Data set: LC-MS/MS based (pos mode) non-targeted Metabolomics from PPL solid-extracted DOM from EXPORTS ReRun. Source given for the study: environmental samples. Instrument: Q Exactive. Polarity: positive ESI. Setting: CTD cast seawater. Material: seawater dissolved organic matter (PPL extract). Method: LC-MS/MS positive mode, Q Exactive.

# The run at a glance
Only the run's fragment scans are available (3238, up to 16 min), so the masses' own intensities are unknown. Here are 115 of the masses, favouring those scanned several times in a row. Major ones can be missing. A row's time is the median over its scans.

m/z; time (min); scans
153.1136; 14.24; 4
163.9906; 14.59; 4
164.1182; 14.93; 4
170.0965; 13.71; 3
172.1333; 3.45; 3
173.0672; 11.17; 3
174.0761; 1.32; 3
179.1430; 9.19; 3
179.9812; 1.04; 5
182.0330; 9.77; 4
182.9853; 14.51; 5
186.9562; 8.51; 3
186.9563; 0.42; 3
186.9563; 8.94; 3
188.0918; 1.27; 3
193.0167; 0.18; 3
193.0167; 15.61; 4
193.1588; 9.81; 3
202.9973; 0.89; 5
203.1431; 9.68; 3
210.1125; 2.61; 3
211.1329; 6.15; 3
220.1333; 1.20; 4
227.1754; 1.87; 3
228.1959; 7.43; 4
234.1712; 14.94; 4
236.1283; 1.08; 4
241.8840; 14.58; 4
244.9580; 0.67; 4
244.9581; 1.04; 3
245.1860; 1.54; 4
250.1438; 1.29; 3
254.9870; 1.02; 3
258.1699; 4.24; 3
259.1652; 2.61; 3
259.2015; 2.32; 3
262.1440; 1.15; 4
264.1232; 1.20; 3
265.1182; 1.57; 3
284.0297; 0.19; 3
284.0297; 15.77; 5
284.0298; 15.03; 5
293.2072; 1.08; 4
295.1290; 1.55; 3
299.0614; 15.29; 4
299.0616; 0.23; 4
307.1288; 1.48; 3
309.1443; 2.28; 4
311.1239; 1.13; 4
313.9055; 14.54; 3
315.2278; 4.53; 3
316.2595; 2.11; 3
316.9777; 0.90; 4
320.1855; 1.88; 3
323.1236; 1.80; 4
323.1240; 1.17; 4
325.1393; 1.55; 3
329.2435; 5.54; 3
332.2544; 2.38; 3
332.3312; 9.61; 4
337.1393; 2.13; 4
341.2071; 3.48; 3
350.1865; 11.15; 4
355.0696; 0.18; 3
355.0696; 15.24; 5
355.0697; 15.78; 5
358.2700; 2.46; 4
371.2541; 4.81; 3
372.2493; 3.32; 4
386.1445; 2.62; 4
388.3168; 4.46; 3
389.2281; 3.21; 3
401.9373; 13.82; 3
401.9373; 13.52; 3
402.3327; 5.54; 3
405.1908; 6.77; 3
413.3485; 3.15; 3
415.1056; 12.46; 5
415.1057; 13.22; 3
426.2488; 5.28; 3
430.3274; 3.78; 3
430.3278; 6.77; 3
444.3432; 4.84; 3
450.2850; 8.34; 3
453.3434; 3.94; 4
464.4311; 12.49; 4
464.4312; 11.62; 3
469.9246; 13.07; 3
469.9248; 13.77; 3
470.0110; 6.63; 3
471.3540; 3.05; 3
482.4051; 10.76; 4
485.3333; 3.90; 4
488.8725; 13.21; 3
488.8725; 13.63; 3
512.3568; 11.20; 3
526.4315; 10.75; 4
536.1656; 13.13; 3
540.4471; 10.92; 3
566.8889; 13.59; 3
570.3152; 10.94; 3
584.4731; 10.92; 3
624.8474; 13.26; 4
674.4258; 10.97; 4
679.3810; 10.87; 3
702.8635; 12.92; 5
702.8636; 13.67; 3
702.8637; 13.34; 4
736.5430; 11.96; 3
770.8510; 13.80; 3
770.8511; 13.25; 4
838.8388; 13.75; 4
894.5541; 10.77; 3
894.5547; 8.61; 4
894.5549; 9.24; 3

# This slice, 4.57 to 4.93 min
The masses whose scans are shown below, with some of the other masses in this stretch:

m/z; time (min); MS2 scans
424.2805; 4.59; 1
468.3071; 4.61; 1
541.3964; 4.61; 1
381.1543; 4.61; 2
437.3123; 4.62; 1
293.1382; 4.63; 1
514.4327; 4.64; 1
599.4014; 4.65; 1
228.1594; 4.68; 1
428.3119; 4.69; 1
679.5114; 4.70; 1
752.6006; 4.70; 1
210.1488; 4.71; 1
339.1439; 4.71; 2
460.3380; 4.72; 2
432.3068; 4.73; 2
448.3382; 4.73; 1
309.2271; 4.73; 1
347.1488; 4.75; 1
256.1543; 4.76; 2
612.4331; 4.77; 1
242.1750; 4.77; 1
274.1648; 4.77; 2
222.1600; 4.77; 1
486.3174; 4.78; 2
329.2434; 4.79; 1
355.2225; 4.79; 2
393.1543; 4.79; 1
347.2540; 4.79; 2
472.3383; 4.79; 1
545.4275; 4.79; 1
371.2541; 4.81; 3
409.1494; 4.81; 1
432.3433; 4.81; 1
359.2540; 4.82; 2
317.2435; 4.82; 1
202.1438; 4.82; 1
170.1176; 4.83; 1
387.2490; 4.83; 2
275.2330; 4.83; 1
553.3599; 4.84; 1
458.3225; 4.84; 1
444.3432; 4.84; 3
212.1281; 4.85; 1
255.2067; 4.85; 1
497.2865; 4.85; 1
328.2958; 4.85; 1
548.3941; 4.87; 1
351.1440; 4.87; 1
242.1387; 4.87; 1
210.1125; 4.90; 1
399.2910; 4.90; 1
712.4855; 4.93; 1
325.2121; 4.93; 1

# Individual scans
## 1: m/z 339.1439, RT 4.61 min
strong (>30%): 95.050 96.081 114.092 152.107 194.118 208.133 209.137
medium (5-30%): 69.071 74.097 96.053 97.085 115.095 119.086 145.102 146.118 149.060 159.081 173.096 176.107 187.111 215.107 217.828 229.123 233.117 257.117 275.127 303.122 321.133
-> Composition C17H23O7+; not identified further. A better scan would help confirm this.

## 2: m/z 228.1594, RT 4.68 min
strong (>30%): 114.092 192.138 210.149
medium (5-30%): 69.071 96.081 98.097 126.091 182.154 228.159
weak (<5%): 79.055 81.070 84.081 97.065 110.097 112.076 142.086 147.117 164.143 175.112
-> Likely formula C12H21NO3 ([M+H]+, ion C12H22NO3+). (p = 0.88).
Annotated peaks: 228.159 = C12H22NO3+ (precursor); 210.149 = C12H20NO2+ loss of H2O; 192.138 = C12H18NO+ loss of 2 H2O; 182.154 = C11H20NO+ loss of CH2O2; 126.091 = C7H12NO+; 114.092 = C6H12NO+; 98.097 = C6H12N+; 96.081 = C6H10N+; 69.071 = C5H9+

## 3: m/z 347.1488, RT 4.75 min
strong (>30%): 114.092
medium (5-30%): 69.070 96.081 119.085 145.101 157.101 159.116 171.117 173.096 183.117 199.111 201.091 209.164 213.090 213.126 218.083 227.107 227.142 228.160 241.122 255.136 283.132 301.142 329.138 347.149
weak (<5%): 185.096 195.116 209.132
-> Composition C19H23O6+; not identified further. A better scan would help confirm this. Some main peaks are unassigned, so the spectrum may be mixed.

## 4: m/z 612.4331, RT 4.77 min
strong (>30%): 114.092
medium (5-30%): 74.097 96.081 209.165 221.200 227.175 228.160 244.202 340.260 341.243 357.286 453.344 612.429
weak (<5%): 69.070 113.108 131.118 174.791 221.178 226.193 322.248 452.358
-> Likely formula C31H57N5O7 ([M+H]+, ion C31H58N5O7+). (p = 0.97).
Ranked candidates for C31H57N5O7 [M+H]+: COC(=O)CCCCC(=O)NCCCCCC(=O)NCCCCCC(=O)NCCCCCC(=O)NCCCCCC(N)=O (in silico) 0.10; not listed 0.90
Annotated peaks: 612.429 = C31H58N5O7+ (precursor); 453.344 = C24H45N4O4+; 341.243 = C16H31N5O3+•; 340.260 = C18H34N3O3+; 228.160 = C12H22NO3+; 227.175 = C12H23N2O2+; 209.165 = C12H21N2O+; 131.118 = C6H15N2O+; 114.092 = C6H12NO+; 113.108 = C6H13N2+; 96.081 = C6H10N+; 74.097 = C4H12N+

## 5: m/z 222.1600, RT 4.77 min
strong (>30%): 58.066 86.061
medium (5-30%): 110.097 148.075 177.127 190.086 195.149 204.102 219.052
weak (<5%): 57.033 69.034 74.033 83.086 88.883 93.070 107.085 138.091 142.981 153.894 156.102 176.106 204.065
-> Composition C12H20N3O+; not identified further. (p = 0.96).
Annotated peaks: 195.149 = C11H19N2O+ loss of HCN; 148.075 = C9H10NO+ loss of C3H10N2; 138.091 = C8H12NO+ loss of C4H8N2; 110.097 = C7H12N+; 86.061 = C4H8NO+; 83.086 = C6H11+; 69.034 = C4H5O+; 58.066 = C3H8N+

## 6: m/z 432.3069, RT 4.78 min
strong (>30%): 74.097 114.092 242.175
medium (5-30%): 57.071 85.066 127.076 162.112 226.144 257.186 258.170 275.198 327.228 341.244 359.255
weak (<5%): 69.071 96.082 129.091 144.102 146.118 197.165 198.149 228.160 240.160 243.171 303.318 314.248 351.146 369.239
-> Best ion formula, uncertain: C21H42N3O6+. A better scan would help confirm this. (p = 0.75).
Annotated peaks: 369.239 = C19H33N2O5+; 359.255 = C18H35N2O5+ loss of C3H7NO; 341.244 = C18H33N2O4+ loss of C3H9NO2; 275.198 = C13H27N2O4+; 258.170 = C13H24NO4+; 257.186 = C13H25N2O3+; 243.171 = C12H23N2O3+; 242.175 = C13H24NO3+; 240.160 = C13H22NO3+; 226.144 = C12H20NO3+; 198.149 = C11H20NO2+; 162.112 = C7H16NO3+; 127.076 = C7H11O2+; 114.092 = C6H12NO+; 85.066 = C5H9O+; 74.097 = C4H12N+; 57.071 = C4H9+

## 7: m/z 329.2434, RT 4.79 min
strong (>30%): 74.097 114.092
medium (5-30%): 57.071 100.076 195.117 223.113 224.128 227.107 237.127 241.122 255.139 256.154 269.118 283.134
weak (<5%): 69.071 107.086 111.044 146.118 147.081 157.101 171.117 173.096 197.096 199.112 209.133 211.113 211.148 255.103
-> Best ion formula, uncertain: C17H33N2O4+. A better scan would help confirm this. (p = 0.69).
Annotated peaks: 256.154 = C13H22NO4+ loss of C4H11N; 211.148 = C16H19+; 173.096 = C12H13O+; 171.117 = C13H15+; 157.101 = C12H13+; 147.081 = C10H11O+; 146.118 = C7H16NO2+; 114.092 = C6H12NO+; 111.044 = C6H7O2+; 107.086 = C8H11+; 100.076 = C5H10NO+; 74.097 = C4H12N+; 57.071 = C4H9+

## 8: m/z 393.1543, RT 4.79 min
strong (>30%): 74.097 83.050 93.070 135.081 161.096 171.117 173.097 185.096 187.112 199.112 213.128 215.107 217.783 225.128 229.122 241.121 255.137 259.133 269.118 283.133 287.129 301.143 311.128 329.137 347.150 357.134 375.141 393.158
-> Likely formula C20H24O8 ([M+H]+, ion C20H25O8+). (p = 0.89).
Annotated peaks: 393.158 = C20H25O8+ (precursor); 357.134 = C20H21O6+ loss of 2 H2O; 347.150 = C19H23O6+ loss of CH2O2; 311.128 = C19H19O4+; 287.129 = C17H19O4+; 283.133 = C18H19O3+; 269.118 = C17H17O3+; 259.133 = C16H19O3+; 229.122 = C15H17O2+; 225.128 = C16H17O+; 215.107 = C14H15O2+; 213.128 = C15H17O+; 199.112 = C14H15O+; 187.112 = C13H15O+; 185.096 = C13H13O+; 173.097 = C12H13O+; 171.117 = C13H15+; 161.096 = C11H13O+; 135.081 = C9H11O+; 93.070 = C7H9+; 83.050 = C5H7O+

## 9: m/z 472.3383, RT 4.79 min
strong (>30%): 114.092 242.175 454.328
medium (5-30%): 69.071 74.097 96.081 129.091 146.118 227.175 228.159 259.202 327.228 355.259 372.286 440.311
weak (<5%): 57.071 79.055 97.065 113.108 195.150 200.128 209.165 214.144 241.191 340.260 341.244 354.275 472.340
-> Likely formula C24H45N3O6 ([M+H]+, ion C24H46N3O6+). (p = 0.98).
Annotated peaks: 472.340 = C24H46N3O6+ (precursor); 454.328 = C24H44N3O5+ loss of H2O; 372.286 = C19H38N3O4+; 259.202 = C13H27N2O3+; 242.175 = C13H24NO3+; 241.191 = C13H25N2O2+; 228.159 = C12H22NO3+; 227.175 = C12H23N2O2+; 209.165 = C12H21N2O+; 146.118 = C7H16NO2+; 129.091 = C7H13O2+; 114.092 = C6H12NO+; 96.081 = C6H10N+; 74.097 = C4H12N+; 69.071 = C5H9+

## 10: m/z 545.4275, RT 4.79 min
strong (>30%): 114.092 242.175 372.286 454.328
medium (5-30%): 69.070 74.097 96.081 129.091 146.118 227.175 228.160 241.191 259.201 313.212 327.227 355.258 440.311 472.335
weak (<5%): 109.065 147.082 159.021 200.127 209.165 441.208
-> By mass alone: 146.118 C7H16NO2+, 129.091 C7H13O2+, 114.092 C6H12NO+, 96.081 C6H10N+, 74.097 C4H12N+, 69.070 C5H9+.

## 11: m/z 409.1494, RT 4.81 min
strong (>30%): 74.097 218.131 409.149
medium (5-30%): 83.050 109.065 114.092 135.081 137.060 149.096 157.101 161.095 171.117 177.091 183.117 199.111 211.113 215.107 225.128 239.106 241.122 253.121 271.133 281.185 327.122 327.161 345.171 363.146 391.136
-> Best ion formula, uncertain: C20H25O9+. (p = 0.85).
Annotated peaks: 409.149 = C20H25O9+ (precursor); 225.128 = C16H17O+; 218.131 = C14H18O2+•; 215.107 = C14H15O2+; 211.113 = C15H15O+; 199.111 = C14H15O+; 183.117 = C14H15+; 177.091 = C11H13O2+; 171.117 = C13H15+; 157.101 = C12H13+; 137.060 = C8H9O2+; 135.081 = C9H11O+; 109.065 = C7H9O+; 83.050 = C5H7O+

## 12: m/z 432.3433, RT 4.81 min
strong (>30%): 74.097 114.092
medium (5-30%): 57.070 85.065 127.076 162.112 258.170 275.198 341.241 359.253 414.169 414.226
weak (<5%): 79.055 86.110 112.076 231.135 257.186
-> Ranked ion formulas (unconfirmed): C22H46N3O5+, score 0.61. Under C22H46N3O5+: assigned ions: 275.198 C13H27N2O4+, 258.170 C13H24NO4+, 257.186 C13H25N2O3+, 231.135 C10H19N2O4+, 162.112 C7H16NO3+, 127.076 C7H11O2+, 114.092 C6H12NO+, 112.076 C6H10NO+, 85.065 C5H9O+, 74.097 C4H12N+, 57.070 C4H9+.

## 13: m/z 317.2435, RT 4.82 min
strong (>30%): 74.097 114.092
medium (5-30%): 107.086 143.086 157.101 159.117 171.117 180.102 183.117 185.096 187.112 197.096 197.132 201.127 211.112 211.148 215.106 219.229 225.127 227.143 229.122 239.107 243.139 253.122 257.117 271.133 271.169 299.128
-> Ranked ion formulas (unconfirmed): C16H33N2O4+, score 0.10. By mass alone: 114.092 C6H12NO+, 107.086 C8H11+, 74.097 C4H12N+.

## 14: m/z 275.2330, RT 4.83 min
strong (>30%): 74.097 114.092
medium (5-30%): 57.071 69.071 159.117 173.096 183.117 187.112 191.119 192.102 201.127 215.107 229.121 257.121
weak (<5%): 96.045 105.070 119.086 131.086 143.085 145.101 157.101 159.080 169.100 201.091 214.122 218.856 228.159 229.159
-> Ranked ion formulas (unconfirmed): C14H31N2O3+, score 0.27. By mass alone: 114.092 C6H12NO+, 74.097 C4H12N+, 69.071 C5H9+.

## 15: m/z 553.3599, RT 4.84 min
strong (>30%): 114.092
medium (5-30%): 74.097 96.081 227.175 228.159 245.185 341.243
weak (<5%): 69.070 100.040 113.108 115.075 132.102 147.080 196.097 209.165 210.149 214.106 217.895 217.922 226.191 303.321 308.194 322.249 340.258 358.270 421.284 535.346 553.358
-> By mass alone: 114.092 C6H12NO+, 96.081 C6H10N+, 74.097 C4H12N+.

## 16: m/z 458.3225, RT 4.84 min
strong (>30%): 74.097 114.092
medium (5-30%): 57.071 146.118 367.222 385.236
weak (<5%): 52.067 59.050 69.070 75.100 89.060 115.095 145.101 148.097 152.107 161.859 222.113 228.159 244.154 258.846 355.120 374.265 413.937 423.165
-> Likely formula C23H43N3O6 ([M+H]+, ion C23H44N3O6+). A better scan would help confirm this. (p = 0.88).
Annotated peaks: 228.159 = C12H22NO3+; 146.118 = C7H16NO2+; 114.092 = C6H12NO+; 74.097 = C4H12N+; 57.071 = C4H9+

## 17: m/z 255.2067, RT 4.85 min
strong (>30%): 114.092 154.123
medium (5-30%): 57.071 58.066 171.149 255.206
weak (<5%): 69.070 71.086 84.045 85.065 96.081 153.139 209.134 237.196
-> Composition C14H27N2O2+; not identified further. (p = 1.00). Class: Fatty Acyls.
Annotated peaks: 255.206 = C14H27N2O2+ (precursor); 171.149 = C9H19N2O+ loss of C5H8O; 154.123 = C9H16NO+; 114.092 = C6H12NO+; 58.066 = C3H8N+; 57.071 = C4H9+

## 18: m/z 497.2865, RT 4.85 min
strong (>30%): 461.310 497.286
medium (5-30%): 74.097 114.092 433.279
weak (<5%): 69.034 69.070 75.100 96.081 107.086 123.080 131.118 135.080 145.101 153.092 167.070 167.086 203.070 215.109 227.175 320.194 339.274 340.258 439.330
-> By mass alone: 114.092 C6H12NO+, 74.097 C4H12N+.

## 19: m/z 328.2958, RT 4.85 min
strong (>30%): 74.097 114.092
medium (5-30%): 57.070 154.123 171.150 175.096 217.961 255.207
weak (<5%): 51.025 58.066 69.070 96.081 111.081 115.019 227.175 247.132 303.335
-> Ranked ion formulas (unconfirmed): C18H38N3O2+, score 0.71. If right, neutral C18H37N3O2, [M+H]+. Under C18H38N3O2+: peaks explained: 255.207 C14H27N2O2+, 171.150 C9H19N2O+, 154.123 C9H16NO+, 114.092 C6H12NO+, 96.081 C6H10N+, 74.097 C4H12N+, 58.066 C3H8N+, 57.070 C4H9+.

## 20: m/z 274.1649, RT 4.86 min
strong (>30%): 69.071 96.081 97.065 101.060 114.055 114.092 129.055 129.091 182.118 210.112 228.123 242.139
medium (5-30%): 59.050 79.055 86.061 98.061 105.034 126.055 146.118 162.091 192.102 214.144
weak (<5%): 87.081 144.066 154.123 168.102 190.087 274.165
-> Likely formula C13H23NO5 ([M+H]+, ion C13H24NO5+). (p = 0.99).
Ranked candidates for C13H23NO5 [M+H]+: COC(=O)CCCCCNC(=O)CCCC(=O)OC (in silico) 0.11; 6-[(6-methoxy-6-oxohexyl)amino]-6-oxohexanoic acid, COC(=O)CCCCCNC(=O)CCCCC(=O)O 0.04; not listed 0.85
Annotated peaks: 274.165 = C13H24NO5+ (precursor); 242.139 = C12H20NO4+ loss of CH4O; 228.123 = C11H18NO4+ loss of C2H6O; 214.144 = C11H20NO3+ loss of C2H4O2; 210.112 = C11H16NO3+; 192.102 = C11H14NO2+; 182.118 = C10H16NO2+ loss of C3H8O3; 168.102 = C9H14NO2+; 162.091 = C10H12NO+; 146.118 = C7H16NO2+; 129.091 = C7H13O2+; 129.055 = C6H9O3+; 126.055 = C6H8NO2+; 114.092 = C6H12NO+; 114.055 = C5H8NO2+; 105.034 = C7H5O+; 101.060 = C5H9O2+; 98.061 = C5H8NO+; 97.065 = C6H9O+; 96.081 = C6H10N+; 87.081 = C5H11O+; 86.061 = C4H8NO+; 79.055 = C6H7+; 69.071 = C5H9+; 59.050 = C3H7O+

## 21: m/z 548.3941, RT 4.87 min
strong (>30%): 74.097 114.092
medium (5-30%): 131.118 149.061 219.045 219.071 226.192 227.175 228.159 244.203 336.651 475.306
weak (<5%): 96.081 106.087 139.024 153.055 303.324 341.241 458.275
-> By mass alone: 131.118 C6H15N2O+, 114.092 C6H12NO+, 74.097 C4H12N+.

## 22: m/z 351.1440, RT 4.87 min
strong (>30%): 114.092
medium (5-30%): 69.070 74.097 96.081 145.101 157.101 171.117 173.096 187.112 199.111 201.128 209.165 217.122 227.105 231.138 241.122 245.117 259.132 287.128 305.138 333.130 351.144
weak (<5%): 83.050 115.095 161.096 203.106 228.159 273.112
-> Composition C18H23O7+; not identified further. A better scan would help confirm this. Some main peaks are unassigned, so the spectrum may be mixed.

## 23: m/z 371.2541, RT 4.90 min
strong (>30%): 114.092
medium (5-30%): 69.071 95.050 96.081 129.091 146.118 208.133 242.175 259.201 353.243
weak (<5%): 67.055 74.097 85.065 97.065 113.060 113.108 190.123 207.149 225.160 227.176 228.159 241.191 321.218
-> Likely formula C19H34N2O5 ([M+H]+, ion C19H35N2O5+). (p = 0.90). Class: Fatty Acyls.
Annotated peaks: 259.201 = C13H27N2O3+; 242.175 = C13H24NO3+; 208.133 = C12H18NO2+; 146.118 = C7H16NO2+; 129.091 = C7H13O2+; 114.092 = C6H12NO+; 96.081 = C6H10N+; 95.050 = C6H7O+; 69.071 = C5H9+; 67.055 = C5H7+

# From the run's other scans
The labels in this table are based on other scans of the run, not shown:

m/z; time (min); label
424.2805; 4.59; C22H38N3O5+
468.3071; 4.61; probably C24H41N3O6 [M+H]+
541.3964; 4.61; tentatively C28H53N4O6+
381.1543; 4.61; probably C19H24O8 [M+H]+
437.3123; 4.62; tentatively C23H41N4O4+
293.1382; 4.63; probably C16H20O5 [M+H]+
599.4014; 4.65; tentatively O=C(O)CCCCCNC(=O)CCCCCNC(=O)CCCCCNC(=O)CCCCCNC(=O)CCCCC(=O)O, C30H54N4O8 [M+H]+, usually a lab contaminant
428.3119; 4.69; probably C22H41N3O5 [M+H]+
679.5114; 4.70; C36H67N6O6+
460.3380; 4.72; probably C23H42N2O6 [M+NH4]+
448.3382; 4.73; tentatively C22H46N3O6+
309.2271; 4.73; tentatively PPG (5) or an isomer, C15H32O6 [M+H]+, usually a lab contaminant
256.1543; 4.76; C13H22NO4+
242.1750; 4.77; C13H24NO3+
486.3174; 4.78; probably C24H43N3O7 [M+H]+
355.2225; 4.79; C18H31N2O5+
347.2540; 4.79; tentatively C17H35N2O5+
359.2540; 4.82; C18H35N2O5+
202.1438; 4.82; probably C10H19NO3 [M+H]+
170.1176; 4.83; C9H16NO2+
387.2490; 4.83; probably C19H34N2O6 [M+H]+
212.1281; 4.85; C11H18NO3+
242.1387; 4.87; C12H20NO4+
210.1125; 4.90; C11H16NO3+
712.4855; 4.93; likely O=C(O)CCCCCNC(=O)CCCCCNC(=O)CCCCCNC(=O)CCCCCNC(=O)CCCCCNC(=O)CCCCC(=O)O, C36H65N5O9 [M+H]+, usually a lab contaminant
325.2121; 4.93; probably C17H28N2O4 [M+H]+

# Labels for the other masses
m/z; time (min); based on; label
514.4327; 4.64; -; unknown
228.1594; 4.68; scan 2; probably C12H21NO3 [M+H]+
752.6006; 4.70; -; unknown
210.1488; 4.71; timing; probably [M+H-H2O]+ of the molecule that gives 228.1594 (C12H21NO3)
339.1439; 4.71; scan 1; probably C17H23O7+
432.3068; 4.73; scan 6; tentatively C21H42N3O6+
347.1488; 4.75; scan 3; probably C19H23O6+ (the spectrum may be mixed)
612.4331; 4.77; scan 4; probably C31H57N5O7 [M+H]+
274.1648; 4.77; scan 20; probably C13H23NO5 [M+H]+
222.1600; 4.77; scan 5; C12H20N3O+
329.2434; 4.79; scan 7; tentatively C17H33N2O4+
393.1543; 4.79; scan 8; probably C20H24O8 [M+H]+
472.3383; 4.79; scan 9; probably C24H45N3O6 [M+H]+
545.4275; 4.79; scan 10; unknown
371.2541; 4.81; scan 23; probably C19H34N2O5 [M+H]+
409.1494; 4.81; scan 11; tentatively C20H25O9+
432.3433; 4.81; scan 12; unknown
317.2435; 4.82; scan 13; unknown
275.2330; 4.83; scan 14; unknown
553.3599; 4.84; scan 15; unknown
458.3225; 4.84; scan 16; probably C23H43N3O6 [M+H]+
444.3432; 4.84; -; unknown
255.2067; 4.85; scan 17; C14H27N2O2+
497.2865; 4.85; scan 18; unknown
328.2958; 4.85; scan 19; unknown
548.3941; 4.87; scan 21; unknown
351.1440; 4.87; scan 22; probably C18H23O7+ (the spectrum may be mixed)
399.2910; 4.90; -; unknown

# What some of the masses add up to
- At 4.68 min, 2 masses probably come from one molecule, C12H21NO3: 228.1594 [M+H]+ and 210.1488 [M+H-H2O]+.